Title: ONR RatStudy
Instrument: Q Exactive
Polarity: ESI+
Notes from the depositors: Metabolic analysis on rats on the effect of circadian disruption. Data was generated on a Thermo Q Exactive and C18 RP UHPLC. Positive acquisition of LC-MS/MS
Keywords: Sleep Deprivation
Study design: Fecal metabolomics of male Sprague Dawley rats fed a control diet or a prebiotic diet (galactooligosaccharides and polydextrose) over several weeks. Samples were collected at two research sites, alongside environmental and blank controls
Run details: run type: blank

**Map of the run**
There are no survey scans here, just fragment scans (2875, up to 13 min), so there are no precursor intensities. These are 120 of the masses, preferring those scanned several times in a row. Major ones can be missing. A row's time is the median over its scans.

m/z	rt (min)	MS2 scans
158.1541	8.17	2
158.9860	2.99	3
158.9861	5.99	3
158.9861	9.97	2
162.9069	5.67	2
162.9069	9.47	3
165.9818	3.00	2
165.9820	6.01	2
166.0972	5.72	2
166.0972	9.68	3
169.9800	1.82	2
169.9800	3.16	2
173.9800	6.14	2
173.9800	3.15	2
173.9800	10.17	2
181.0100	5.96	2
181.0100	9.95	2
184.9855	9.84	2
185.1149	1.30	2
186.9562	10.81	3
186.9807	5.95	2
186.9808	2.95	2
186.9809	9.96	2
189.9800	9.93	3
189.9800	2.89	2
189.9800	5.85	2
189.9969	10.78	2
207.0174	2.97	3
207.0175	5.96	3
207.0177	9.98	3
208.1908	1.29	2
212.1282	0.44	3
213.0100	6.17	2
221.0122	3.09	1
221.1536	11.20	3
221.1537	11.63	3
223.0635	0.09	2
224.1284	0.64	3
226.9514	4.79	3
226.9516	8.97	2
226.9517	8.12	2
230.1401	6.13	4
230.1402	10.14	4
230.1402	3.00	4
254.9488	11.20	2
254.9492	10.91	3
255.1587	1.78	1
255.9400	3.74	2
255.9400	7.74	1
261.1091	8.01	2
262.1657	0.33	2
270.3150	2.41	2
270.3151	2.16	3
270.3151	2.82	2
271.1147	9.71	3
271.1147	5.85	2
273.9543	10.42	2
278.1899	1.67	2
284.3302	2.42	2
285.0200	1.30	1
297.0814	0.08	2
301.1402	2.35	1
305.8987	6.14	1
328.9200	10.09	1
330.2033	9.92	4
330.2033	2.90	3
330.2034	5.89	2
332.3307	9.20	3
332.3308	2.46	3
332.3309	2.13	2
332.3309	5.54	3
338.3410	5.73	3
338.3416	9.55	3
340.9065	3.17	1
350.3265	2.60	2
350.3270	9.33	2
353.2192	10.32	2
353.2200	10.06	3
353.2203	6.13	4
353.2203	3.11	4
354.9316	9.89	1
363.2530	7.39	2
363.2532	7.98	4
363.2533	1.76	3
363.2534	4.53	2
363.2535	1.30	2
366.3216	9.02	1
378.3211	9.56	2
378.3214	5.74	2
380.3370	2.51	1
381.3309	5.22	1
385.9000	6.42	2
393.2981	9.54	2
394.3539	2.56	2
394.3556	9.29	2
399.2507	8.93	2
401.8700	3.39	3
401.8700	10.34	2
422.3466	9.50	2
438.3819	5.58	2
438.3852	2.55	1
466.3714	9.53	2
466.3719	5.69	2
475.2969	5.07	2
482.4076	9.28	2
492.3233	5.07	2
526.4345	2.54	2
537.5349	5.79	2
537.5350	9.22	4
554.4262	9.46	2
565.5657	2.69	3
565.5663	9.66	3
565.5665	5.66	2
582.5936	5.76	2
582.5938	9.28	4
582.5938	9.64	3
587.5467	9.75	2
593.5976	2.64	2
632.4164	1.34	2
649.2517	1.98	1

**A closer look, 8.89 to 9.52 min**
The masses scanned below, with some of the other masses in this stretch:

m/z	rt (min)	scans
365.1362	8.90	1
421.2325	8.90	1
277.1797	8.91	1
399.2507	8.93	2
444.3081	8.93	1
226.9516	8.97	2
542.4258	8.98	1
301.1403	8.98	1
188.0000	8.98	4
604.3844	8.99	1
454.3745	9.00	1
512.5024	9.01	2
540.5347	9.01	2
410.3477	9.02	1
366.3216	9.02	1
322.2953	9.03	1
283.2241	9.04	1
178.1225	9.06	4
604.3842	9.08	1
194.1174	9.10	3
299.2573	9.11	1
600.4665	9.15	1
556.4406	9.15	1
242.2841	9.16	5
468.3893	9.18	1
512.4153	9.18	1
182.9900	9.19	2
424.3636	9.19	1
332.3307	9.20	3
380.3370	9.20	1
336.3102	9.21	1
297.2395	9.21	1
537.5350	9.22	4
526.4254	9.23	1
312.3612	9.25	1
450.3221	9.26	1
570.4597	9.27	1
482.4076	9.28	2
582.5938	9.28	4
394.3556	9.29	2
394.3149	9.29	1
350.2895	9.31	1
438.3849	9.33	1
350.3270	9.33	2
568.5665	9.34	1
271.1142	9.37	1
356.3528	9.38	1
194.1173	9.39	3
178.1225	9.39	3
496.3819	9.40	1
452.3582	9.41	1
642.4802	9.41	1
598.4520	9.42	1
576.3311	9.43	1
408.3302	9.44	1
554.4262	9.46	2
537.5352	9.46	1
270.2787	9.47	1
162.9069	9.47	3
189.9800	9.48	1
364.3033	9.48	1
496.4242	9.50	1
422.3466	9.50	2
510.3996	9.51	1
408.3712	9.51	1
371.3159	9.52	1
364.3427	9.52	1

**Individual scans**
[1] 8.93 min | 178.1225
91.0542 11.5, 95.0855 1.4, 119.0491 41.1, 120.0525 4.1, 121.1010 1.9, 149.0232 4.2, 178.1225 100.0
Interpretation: The ion is C11H16NO+.
Fragment ions: 178.1225 C11H16NO+ (precursor) | 121.1010 C9H13+ (loss of C2H3NO) | 119.0491 C8H7O+ (loss of C3H9N) | 91.0542 C7H7+ (loss of C4H9NO)

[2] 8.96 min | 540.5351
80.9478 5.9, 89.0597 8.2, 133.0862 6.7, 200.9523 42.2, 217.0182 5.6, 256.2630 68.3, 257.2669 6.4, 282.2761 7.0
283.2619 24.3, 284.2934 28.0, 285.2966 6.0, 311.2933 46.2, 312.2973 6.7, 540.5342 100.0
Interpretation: The ion is C34H70NO3+.
Fragment ions: 540.5342 C34H70NO3+ (precursor) | 311.2933 C20H39O2+ | 284.2934 C18H38NO+ | 283.2619 C18H35O2+ | 256.2630 C16H34NO+

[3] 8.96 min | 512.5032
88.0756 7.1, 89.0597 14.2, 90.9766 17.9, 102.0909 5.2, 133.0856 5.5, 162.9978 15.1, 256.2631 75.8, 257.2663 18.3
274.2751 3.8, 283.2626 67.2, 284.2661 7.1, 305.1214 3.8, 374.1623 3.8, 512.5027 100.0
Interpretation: The ion is C32H66NO3+.
Fragment ions: 512.5027 C32H66NO3+ (precursor) | 283.2626 C18H35O2+ | 274.2751 C16H36NO2+ | 256.2631 C16H34NO+ | 102.0909 C5H12NO+ | 88.0756 C4H10NO+

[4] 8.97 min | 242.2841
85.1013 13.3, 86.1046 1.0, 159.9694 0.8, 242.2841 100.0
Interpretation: The ion is C16H36N+.
Fragment ions: 242.2841 C16H36N+ (precursor) | 85.1013 C6H13+

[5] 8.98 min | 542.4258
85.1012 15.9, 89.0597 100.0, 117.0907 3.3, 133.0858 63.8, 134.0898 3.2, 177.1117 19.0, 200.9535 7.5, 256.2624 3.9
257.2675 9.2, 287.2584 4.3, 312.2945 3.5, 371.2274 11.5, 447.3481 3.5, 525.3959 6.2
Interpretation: Ion C27H60NO9+, likely [M+NH4]+ of C27H56O9; structure open.
Possible structures for C27H56O9 [M+NH4]+ (probability): CCCCCCCCCCCOCCOCCOCCOCCOCCOCCOCCOCCO 18% | CCCCCCCCCC(C)OCCOCCOCCOCCOCCOCCOCCOCCO (in silico) 10% | CCCCCCCCC(CC)OCCOCCOCCOCCOCCOCCOCCOCCO (in silico) 4% | not listed 68%
Fragment ions: 525.3959 C27H57O9+ (loss of NH3) | 371.2274 C16H35O9+ | 287.2584 C17H35O3+ | 177.1117 C8H17O4+ | 133.0858 C6H13O3+ | 89.0597 C4H9O2+ | 85.1012 C6H13+

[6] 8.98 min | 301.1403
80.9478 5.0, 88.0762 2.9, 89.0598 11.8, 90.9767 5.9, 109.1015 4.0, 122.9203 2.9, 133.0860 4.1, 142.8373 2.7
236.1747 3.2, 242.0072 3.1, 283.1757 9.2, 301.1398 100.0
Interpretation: Best ion formula, uncertain: C16H22NaO4+. A better scan would help confirm this.

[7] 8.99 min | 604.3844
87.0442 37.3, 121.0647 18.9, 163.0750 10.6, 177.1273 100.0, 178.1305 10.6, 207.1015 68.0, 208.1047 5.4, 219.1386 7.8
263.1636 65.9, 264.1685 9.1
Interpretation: Cc1cc(CCC(=O)OCCOCCOCCOC(=O)CCc2cc(C)c(O)c(C(C)(C)C)c2)cc(C(C)(C)C)c1O or a close isomer (C34H50O8, [M+NH4]+). Class: Benzene and substituted derivatives.
Possible structures for C34H50O8 [M+NH4]+ (probability): Cc1cc(CCC(=O)OCCOCCOCCOC(=O)CCc2cc(C)c(O)c(C(C)(C)C)c2)cc(C(C)(C)C)c1O 43% | not listed 57%
Fragment ions: 263.1636 C16H23O3+ | 219.1386 C14H19O2+ | 207.1015 C12H15O3+ | 177.1273 C12H17O+ | 163.0750 C10H11O2+ | 121.0647 C8H9O+ | 87.0442 C4H7O2+

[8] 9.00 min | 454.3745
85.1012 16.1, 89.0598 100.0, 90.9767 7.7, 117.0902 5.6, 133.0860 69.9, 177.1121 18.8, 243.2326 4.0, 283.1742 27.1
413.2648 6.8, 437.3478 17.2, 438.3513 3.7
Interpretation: Tentatively CCCCCCCCCCCOCCOCCOCCOCCOCCOCCO or a related isomer (C23H48O7, [M+NH4]+).
Possible structures for C23H48O7 [M+NH4]+ (probability): CCCCCCCCCCCOCCOCCOCCOCCOCCOCCO 39% | not listed 61%
Fragment ions: 437.3478 C23H49O7+ (loss of NH3) | 283.1742 C12H27O7+ | 177.1121 C8H17O4+ | 133.0860 C6H13O3+ | 117.0902 C6H13O2+ | 89.0598 C4H9O2+ | 85.1012 C6H13+

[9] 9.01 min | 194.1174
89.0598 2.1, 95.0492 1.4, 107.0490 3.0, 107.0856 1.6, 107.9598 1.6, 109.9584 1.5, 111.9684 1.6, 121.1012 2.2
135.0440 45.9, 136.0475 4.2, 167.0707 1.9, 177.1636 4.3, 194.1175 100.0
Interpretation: The ion is C11H16NO2+.
Possible structures for C11H16NO2 [M]+ (probability): (4-carboxyphenyl)methyl-trimethylazanium, C[N+](C)(C)Cc1ccc(C(=O)O)cc1 9% | C[N+](C)(C)CC(=O)c1ccc(O)cc1 (in silico) 5% | not listed 86%
Fragment ions: 194.1175 C11H16NO2+ (precursor) | 135.0440 C8H7O2+ (loss of C3H9N) | 121.1012 C9H13+ (loss of C2H3NO2) | 107.0490 C7H7O+ (loss of C4H9NO)

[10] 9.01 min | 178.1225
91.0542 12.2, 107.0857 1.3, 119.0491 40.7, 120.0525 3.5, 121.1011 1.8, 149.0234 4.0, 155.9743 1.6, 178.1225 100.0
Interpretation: The ion is C11H16NO+.
Fragment ions: 178.1225 C11H16NO+ (precursor) | 121.1011 C9H13+ (loss of C2H3NO) | 119.0491 C8H7O+ (loss of C3H9N) | 91.0542 C7H7+ (loss of C4H9NO)

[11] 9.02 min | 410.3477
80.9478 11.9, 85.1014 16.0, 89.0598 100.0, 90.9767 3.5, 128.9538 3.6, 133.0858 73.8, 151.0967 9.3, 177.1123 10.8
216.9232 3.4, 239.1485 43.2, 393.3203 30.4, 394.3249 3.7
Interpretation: Tentatively 2-[2-[2-[2-(2-undecoxyethoxy)ethoxy]ethoxy]ethoxy]ethanol, CCCCCCCCCCCOCCOCCOCCOCCOCCO or a related isomer (C21H44O6, [M+NH4]+).
Possible structures for C21H44O6 [M+NH4]+ (probability): 2-[2-[2-[2-(2-undecoxyethoxy)ethoxy]ethoxy]ethoxy]ethanol, CCCCCCCCCCCOCCOCCOCCOCCOCCO 39% | CC(C)CCCCCCCCOCCOCCOCCOCCOCCO 5% | not listed 56%
Fragment ions: 393.3203 C21H45O6+ (loss of NH3) | 239.1485 C10H23O6+ | 151.0967 C6H15O4+ | 85.1014 C6H13+

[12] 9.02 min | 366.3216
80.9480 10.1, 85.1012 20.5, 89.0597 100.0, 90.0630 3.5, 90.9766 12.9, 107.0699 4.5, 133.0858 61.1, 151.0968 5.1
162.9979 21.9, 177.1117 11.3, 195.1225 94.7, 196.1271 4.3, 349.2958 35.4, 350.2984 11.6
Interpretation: Tentatively 2-[2-[2-(2-undecoxyethoxy)ethoxy]ethoxy]ethanol, CCCCCCCCCCCOCCOCCOCCOCCO or a related isomer (C19H40O5, [M+NH4]+).
Possible structures for C19H40O5 [M+NH4]+ (probability): 2-[2-[2-(2-undecoxyethoxy)ethoxy]ethoxy]ethanol, CCCCCCCCCCCOCCOCCOCCOCCO 31% | not listed 69%
Fragment ions: 349.2958 C19H41O5+ (loss of NH3) | 195.1225 C8H19O5+ | 151.0968 C6H15O4+ | 107.0699 C4H11O3+ | 85.1012 C6H13+

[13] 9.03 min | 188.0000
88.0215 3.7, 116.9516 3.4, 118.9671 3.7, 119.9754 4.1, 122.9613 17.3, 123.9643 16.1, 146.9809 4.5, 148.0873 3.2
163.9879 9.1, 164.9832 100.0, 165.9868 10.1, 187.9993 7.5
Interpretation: Likely inorganic or metal-containing ion.

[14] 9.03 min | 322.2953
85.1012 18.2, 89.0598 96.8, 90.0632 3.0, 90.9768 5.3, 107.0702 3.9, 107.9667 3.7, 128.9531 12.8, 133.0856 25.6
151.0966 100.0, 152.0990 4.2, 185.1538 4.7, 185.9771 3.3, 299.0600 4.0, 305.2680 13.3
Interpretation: Tentatively 2-[2-(2-undecoxyethoxy)ethoxy]ethanol, CCCCCCCCCCCOCCOCCOCCO or a related isomer (C17H36O4, [M+NH4]+).
Possible structures for C17H36O4 [M+NH4]+ (probability): 2-[2-(2-undecoxyethoxy)ethoxy]ethanol, CCCCCCCCCCCOCCOCCOCCO 40% | 2-[2-[2-(9-methyldecoxy)ethoxy]ethoxy]ethanol, CC(C)CCCCCCCCOCCOCCOCCO 7% | not listed 53%
Fragment ions: 305.2680 C17H37O4+ (loss of NH3) | 151.0966 C6H15O4+ | 85.1012 C6H13+

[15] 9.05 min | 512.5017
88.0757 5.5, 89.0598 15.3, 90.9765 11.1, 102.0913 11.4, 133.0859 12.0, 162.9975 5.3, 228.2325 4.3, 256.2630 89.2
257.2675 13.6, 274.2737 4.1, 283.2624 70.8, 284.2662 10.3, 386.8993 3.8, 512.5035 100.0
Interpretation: The ion is C32H66NO3+.
Fragment ions: 512.5035 C32H66NO3+ (precursor) | 283.2624 C18H35O2+ | 274.2737 C16H36NO2+ | 256.2630 C16H34NO+ | 228.2325 C14H30NO+ | 102.0913 C5H12NO+ | 88.0757 C4H10NO+

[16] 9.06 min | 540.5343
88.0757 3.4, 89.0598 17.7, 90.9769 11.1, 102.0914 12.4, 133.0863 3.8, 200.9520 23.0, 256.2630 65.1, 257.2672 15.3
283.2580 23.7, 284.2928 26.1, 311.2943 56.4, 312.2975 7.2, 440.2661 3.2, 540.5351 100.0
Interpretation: The ion is C34H70NO3+.
Fragment ions: 540.5351 C34H70NO3+ (precursor) | 311.2943 C20H39O2+ | 284.2928 C18H38NO+ | 256.2630 C16H34NO+ | 102.0914 C5H12NO+ | 88.0757 C4H10NO+

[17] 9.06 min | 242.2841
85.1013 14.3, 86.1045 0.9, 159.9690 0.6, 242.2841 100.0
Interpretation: The ion is C16H36N+.
Fragment ions: 242.2841 C16H36N+ (precursor) | 85.1013 C6H13+

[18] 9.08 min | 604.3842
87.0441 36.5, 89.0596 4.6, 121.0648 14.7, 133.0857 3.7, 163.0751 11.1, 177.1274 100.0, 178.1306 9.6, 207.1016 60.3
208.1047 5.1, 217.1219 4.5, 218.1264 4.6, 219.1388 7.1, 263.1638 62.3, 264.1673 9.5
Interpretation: Cc1cc(CCC(=O)OCCOCCOCCOC(=O)CCc2cc(C)c(O)c(C(C)(C)C)c2)cc(C(C)(C)C)c1O or a close isomer (C34H50O8, [M+NH4]+).
Possible structures for C34H50O8 [M+NH4]+ (probability): Cc1cc(CCC(=O)OCCOCCOCCOC(=O)CCc2cc(C)c(O)c(C(C)(C)C)c2)cc(C(C)(C)C)c1O 43% | not listed 57%
Fragment ions: 263.1638 C16H23O3+ | 219.1388 C14H19O2+ | 217.1219 C14H17O2+ | 207.1016 C12H15O3+ | 177.1274 C12H17O+ | 163.0751 C10H11O2+ | 121.0648 C8H9O+ | 87.0441 C4H7O2+

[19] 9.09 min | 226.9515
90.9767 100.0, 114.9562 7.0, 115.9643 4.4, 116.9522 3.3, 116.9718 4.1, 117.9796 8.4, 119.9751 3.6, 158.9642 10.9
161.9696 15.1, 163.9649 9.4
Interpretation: Likely salt cluster ion.

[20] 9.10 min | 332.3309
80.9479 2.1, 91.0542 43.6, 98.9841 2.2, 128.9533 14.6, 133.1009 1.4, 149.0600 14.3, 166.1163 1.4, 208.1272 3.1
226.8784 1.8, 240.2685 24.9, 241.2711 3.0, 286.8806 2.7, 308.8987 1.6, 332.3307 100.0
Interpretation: The ion is C23H42N+.
Fragment ions: 332.3307 C23H42N+ (precursor) | 240.2685 C16H34N+ (loss of C7H8) | 91.0542 C7H7+

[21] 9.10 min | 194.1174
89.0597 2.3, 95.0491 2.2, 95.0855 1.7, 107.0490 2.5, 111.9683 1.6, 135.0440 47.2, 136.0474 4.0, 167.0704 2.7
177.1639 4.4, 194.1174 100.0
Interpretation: The ion is C11H16NO2+.
Possible structures for C11H16NO2 [M]+ (probability): (4-carboxyphenyl)methyl-trimethylazanium, C[N+](C)(C)Cc1ccc(C(=O)O)cc1 9% | C[N+](C)(C)CC(=O)c1ccc(O)cc1 (in silico) 5% | not listed 86%
Fragment ions: 194.1174 C11H16NO2+ (precursor) | 135.0440 C8H7O2+ (loss of C3H9N) | 107.0490 C7H7O+ (loss of C4H9NO) | 95.0491 C6H7O+ (loss of C5H9NO)

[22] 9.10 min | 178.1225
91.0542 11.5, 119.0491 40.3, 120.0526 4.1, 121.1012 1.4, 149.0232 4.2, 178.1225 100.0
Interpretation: The ion is C11H16NO+.
Fragment ions: 178.1225 C11H16NO+ (precursor) | 119.0491 C8H7O+ (loss of C3H9N) | 91.0542 C7H7+ (loss of C4H9NO)

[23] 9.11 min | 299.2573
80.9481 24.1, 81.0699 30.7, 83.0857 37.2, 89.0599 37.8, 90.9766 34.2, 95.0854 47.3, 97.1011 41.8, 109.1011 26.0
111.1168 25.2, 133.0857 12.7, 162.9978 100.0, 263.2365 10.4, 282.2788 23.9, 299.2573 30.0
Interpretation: Best ion formula, uncertain: C18H35O3+.
Fragment ions: 299.2573 C18H35O3+ (precursor) | 263.2365 C18H31O+ (loss of 2 H2O) | 111.1168 C8H15+ | 109.1011 C8H13+ | 97.1011 C7H13+ | 95.0854 C7H11+ | 83.0857 C6H11+ | 81.0699 C6H9+

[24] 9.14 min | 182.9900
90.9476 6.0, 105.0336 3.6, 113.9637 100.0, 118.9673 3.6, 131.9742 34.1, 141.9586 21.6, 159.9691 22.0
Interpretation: Likely inorganic or metal-containing ion.

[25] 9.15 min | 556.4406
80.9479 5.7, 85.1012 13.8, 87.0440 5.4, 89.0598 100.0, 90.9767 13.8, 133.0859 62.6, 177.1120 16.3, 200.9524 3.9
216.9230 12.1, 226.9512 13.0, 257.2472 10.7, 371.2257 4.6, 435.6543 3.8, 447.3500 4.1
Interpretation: Tentatively Octaethylene glycol monododecyl ether, CCCCCCCCCCCCOCCOCCOCCOCCOCCOCCOCCOCCO or a related isomer (C28H58O9, [M+NH4]+).
Possible structures for C28H58O9 [M+NH4]+ (probability): Octaethylene glycol monododecyl ether, CCCCCCCCCCCCOCCOCCOCCOCCOCCOCCOCCOCCO 41% | not listed 59%
Fragment ions: 371.2257 C16H35O9+ | 257.2472 C16H33O2+ | 177.1120 C8H17O4+ | 133.0859 C6H13O3+ | 89.0598 C4H9O2+ | 87.0440 C4H7O2+ | 85.1012 C6H13+

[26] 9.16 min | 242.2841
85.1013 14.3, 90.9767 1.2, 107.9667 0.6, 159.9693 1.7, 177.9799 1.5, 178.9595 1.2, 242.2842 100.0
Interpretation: The ion is C16H36N+.
Fragment ions: 242.2842 C16H36N+ (precursor) | 85.1013 C6H13+

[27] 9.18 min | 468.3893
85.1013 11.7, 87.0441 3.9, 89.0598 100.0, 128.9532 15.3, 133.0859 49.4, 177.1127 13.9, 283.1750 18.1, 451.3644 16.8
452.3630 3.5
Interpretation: Ion C24H54NO7+, likely [M+NH4]+ of C24H50O7; structure open. Class: Organooxygen compounds.
Possible structures for C24H50O7 [M+NH4]+ (probability): Hexaethylene glycol monododecyl ether, CCCCCCCCCCCCOCCOCCOCCOCCOCCOCCO 20% | CCCCCCCCCCC(C)OCCOCCOCCOCCOCCOCCO (in silico) 5% | not listed 75%
Fragment ions: 451.3644 C24H51O7+ (loss of NH3) | 283.1750 C12H27O7+ | 85.1013 C6H13+

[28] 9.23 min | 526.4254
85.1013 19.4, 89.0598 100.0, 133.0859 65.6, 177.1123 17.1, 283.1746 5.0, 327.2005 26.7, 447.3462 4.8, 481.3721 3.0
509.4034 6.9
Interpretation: Ion C34H56NO3+; neutral C34H55NO3, RDBE 8; structure open.
Fragment ions: 85.1013 C6H13+

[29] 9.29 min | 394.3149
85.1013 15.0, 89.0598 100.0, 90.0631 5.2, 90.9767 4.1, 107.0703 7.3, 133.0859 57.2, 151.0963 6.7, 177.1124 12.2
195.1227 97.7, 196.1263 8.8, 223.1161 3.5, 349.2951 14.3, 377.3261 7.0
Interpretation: Ion C20H44NO6+, likely [M+NH4]+ of C20H40O6; structure open. Class: Carboxylic acids and derivatives.
Possible structures for C20H40O6 [M+NH4]+ (probability): CCCCCCCCCCCOCCOCCOCCOCCOC=O (in silico) 11% | CCCCCCCCC=COCCOCCOCCOCCOCCO (in silico) 3% | not listed 86%
Fragment ions: 349.2951 C19H41O5+ (loss of CH3NO) | 195.1227 C8H19O5+ | 177.1124 C8H17O4+ | 151.0963 C6H15O4+ | 133.0859 C6H13O3+ | 107.0703 C4H11O3+ | 89.0598 C4H9O2+ | 85.1013 C6H13+

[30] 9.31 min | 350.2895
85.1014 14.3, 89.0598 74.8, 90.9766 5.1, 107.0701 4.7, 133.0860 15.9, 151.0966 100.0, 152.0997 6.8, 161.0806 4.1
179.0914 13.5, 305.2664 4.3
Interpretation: Ion C18H40NO5+, likely [M+NH4]+ of C18H36O5; structure open.
Possible structures for C18H36O5 [M+NH4]+ (probability): CCCCCCCCCCCOCCOCCOCCOC=O (in silico) 15% | not listed 85%
Fragment ions: 305.2664 C17H37O4+ (loss of CH3NO) | 179.0914 C7H15O5+ | 161.0806 C7H13O4+ | 151.0966 C6H15O4+ | 107.0701 C4H11O3+ | 85.1014 C6H13+

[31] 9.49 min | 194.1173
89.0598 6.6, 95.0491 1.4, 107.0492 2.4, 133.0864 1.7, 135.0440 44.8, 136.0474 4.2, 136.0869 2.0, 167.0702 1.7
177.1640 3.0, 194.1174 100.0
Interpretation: The ion is C11H16NO2+.
Possible structures for C11H16NO2 [M]+ (probability): (4-carboxyphenyl)methyl-trimethylazanium, C[N+](C)(C)Cc1ccc(C(=O)O)cc1 9% | C[N+](C)(C)CC(=O)c1ccc(O)cc1 (in silico) 5% | not listed 86%
Fragment ions: 194.1174 C11H16NO2+ (precursor) | 135.0440 C8H7O2+ (loss of C3H9N) | 107.0492 C7H7O+ (loss of C4H9NO)

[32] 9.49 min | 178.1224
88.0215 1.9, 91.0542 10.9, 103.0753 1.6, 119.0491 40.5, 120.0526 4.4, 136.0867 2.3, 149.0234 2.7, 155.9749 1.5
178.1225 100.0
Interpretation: The ion is C11H16NO+.
Fragment ions: 178.1225 C11H16NO+ (precursor) | 119.0491 C8H7O+ (loss of C3H9N) | 91.0542 C7H7+ (loss of C4H9NO)

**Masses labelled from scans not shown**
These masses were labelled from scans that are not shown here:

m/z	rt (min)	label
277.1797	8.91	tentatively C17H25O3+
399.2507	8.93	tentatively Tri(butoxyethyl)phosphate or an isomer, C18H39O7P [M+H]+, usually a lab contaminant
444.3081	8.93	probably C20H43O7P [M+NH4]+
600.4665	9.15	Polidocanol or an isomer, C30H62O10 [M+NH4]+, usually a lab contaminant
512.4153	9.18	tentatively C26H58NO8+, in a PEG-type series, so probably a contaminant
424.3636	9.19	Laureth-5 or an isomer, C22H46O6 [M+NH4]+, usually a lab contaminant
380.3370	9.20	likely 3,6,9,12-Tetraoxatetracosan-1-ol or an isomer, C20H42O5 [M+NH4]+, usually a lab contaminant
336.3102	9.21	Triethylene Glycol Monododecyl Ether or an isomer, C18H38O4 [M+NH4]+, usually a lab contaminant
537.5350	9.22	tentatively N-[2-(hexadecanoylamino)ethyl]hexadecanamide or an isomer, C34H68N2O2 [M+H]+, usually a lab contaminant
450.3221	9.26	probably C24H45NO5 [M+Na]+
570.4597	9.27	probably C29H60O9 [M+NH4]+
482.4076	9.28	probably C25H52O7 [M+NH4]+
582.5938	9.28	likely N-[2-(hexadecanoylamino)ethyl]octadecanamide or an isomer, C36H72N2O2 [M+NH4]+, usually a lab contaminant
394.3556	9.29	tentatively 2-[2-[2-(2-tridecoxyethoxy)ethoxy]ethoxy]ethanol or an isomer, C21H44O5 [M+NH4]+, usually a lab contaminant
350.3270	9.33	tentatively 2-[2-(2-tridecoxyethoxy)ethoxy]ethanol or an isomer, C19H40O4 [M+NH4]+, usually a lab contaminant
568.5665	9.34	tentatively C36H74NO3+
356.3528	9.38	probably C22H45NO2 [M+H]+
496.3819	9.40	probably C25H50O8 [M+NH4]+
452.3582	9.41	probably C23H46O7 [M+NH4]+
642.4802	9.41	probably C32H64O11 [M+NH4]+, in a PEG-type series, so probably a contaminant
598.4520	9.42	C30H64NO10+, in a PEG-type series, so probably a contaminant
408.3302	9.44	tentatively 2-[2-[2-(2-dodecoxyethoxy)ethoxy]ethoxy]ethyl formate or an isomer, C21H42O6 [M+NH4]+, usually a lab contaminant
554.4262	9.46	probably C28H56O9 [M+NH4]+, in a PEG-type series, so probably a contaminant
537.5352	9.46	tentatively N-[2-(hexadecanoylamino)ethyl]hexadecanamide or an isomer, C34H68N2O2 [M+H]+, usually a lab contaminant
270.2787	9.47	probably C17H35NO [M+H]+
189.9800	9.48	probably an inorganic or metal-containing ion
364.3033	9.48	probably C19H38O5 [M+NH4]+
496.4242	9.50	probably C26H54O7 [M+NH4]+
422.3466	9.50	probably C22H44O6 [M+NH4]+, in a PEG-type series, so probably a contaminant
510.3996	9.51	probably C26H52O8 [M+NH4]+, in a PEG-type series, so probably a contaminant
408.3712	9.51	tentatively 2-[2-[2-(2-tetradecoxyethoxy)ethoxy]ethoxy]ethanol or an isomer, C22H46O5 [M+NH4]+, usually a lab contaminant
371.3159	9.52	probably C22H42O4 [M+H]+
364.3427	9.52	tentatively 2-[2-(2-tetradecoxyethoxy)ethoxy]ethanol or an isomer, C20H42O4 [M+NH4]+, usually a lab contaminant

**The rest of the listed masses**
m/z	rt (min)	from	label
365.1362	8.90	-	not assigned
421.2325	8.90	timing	probably [M+Na]+ of the molecule that gives 399.2507 (tentatively Tri(butoxyethyl)phosphate or an isomer), usually a lab contaminant
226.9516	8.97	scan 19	probably a salt cluster ion
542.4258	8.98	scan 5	probably C27H56O9 [M+NH4]+
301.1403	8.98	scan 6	tentatively C16H22NaO4+
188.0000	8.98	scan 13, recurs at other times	probably an inorganic or metal-containing ion (perhaps background, or a peak's tail)
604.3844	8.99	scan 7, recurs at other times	Cc1cc(CCC(=O)OCCOCCOCCOC(=O)CCc2cc(C)c(O)c(C(C)(C)C)c2)cc(C(C)(C)C)c1O or an isomer, C34H50O8 [M+NH4]+, usually a lab contaminant (perhaps background, or a peak's tail)
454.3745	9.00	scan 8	tentatively CCCCCCCCCCCOCCOCCOCCOCCOCCOCCO or an isomer, C23H48O7 [M+NH4]+, usually a lab contaminant
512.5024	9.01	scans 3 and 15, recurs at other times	C32H66NO3+ (perhaps background, or a peak's tail)
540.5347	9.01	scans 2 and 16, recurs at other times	C34H70NO3+ (perhaps background, or a peak's tail)
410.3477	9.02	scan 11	tentatively 2-[2-[2-[2-(2-undecoxyethoxy)ethoxy]ethoxy]ethoxy]ethanol or an isomer, C21H44O6 [M+NH4]+, usually a lab contaminant
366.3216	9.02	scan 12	tentatively 2-[2-[2-(2-undecoxyethoxy)ethoxy]ethoxy]ethanol or an isomer, C19H40O5 [M+NH4]+, usually a lab contaminant
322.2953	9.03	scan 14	tentatively 2-[2-(2-undecoxyethoxy)ethoxy]ethanol or an isomer, C17H36O4 [M+NH4]+, usually a lab contaminant
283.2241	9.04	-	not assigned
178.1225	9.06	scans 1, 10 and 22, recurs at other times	C11H16NO+ (perhaps background, or a peak's tail)
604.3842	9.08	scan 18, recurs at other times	Cc1cc(CCC(=O)OCCOCCOCCOC(=O)CCc2cc(C)c(O)c(C(C)(C)C)c2)cc(C(C)(C)C)c1O or an isomer, C34H50O8 [M+NH4]+, usually a lab contaminant (perhaps background, or a peak's tail)
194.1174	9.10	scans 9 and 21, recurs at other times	C11H16NO2+ (perhaps background, or a peak's tail)
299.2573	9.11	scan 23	tentatively C18H35O3+
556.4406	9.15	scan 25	tentatively Octaethylene glycol monododecyl ether or an isomer, C28H58O9 [M+NH4]+, usually a lab contaminant
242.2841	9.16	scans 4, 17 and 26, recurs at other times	C16H36N+ (perhaps background, or a peak's tail)
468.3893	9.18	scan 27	probably C24H50O7 [M+NH4]+, in a PEG-type series, so probably a contaminant
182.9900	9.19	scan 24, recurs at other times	probably an inorganic or metal-containing ion (perhaps background, or a peak's tail)
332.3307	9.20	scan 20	C23H42N+
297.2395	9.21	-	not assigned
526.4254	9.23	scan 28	C34H56NO3+
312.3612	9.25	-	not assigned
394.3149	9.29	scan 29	probably C20H40O6 [M+NH4]+
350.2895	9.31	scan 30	probably C18H36O5 [M+NH4]+
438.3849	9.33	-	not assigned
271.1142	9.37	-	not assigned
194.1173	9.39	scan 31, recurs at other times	C11H16NO2+ (perhaps background, or a peak's tail)
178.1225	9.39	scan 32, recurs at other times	C11H16NO+ (perhaps background, or a peak's tail)
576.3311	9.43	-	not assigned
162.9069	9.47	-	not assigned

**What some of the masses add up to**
- At 8.93 min, 2 masses probably come from one molecule, tentatively Tri(butoxyethyl)phosphate or an isomer (C18H39O7P), usually a lab contaminant: 399.2507 [M+H]+ and 421.2325 [M+Na]+.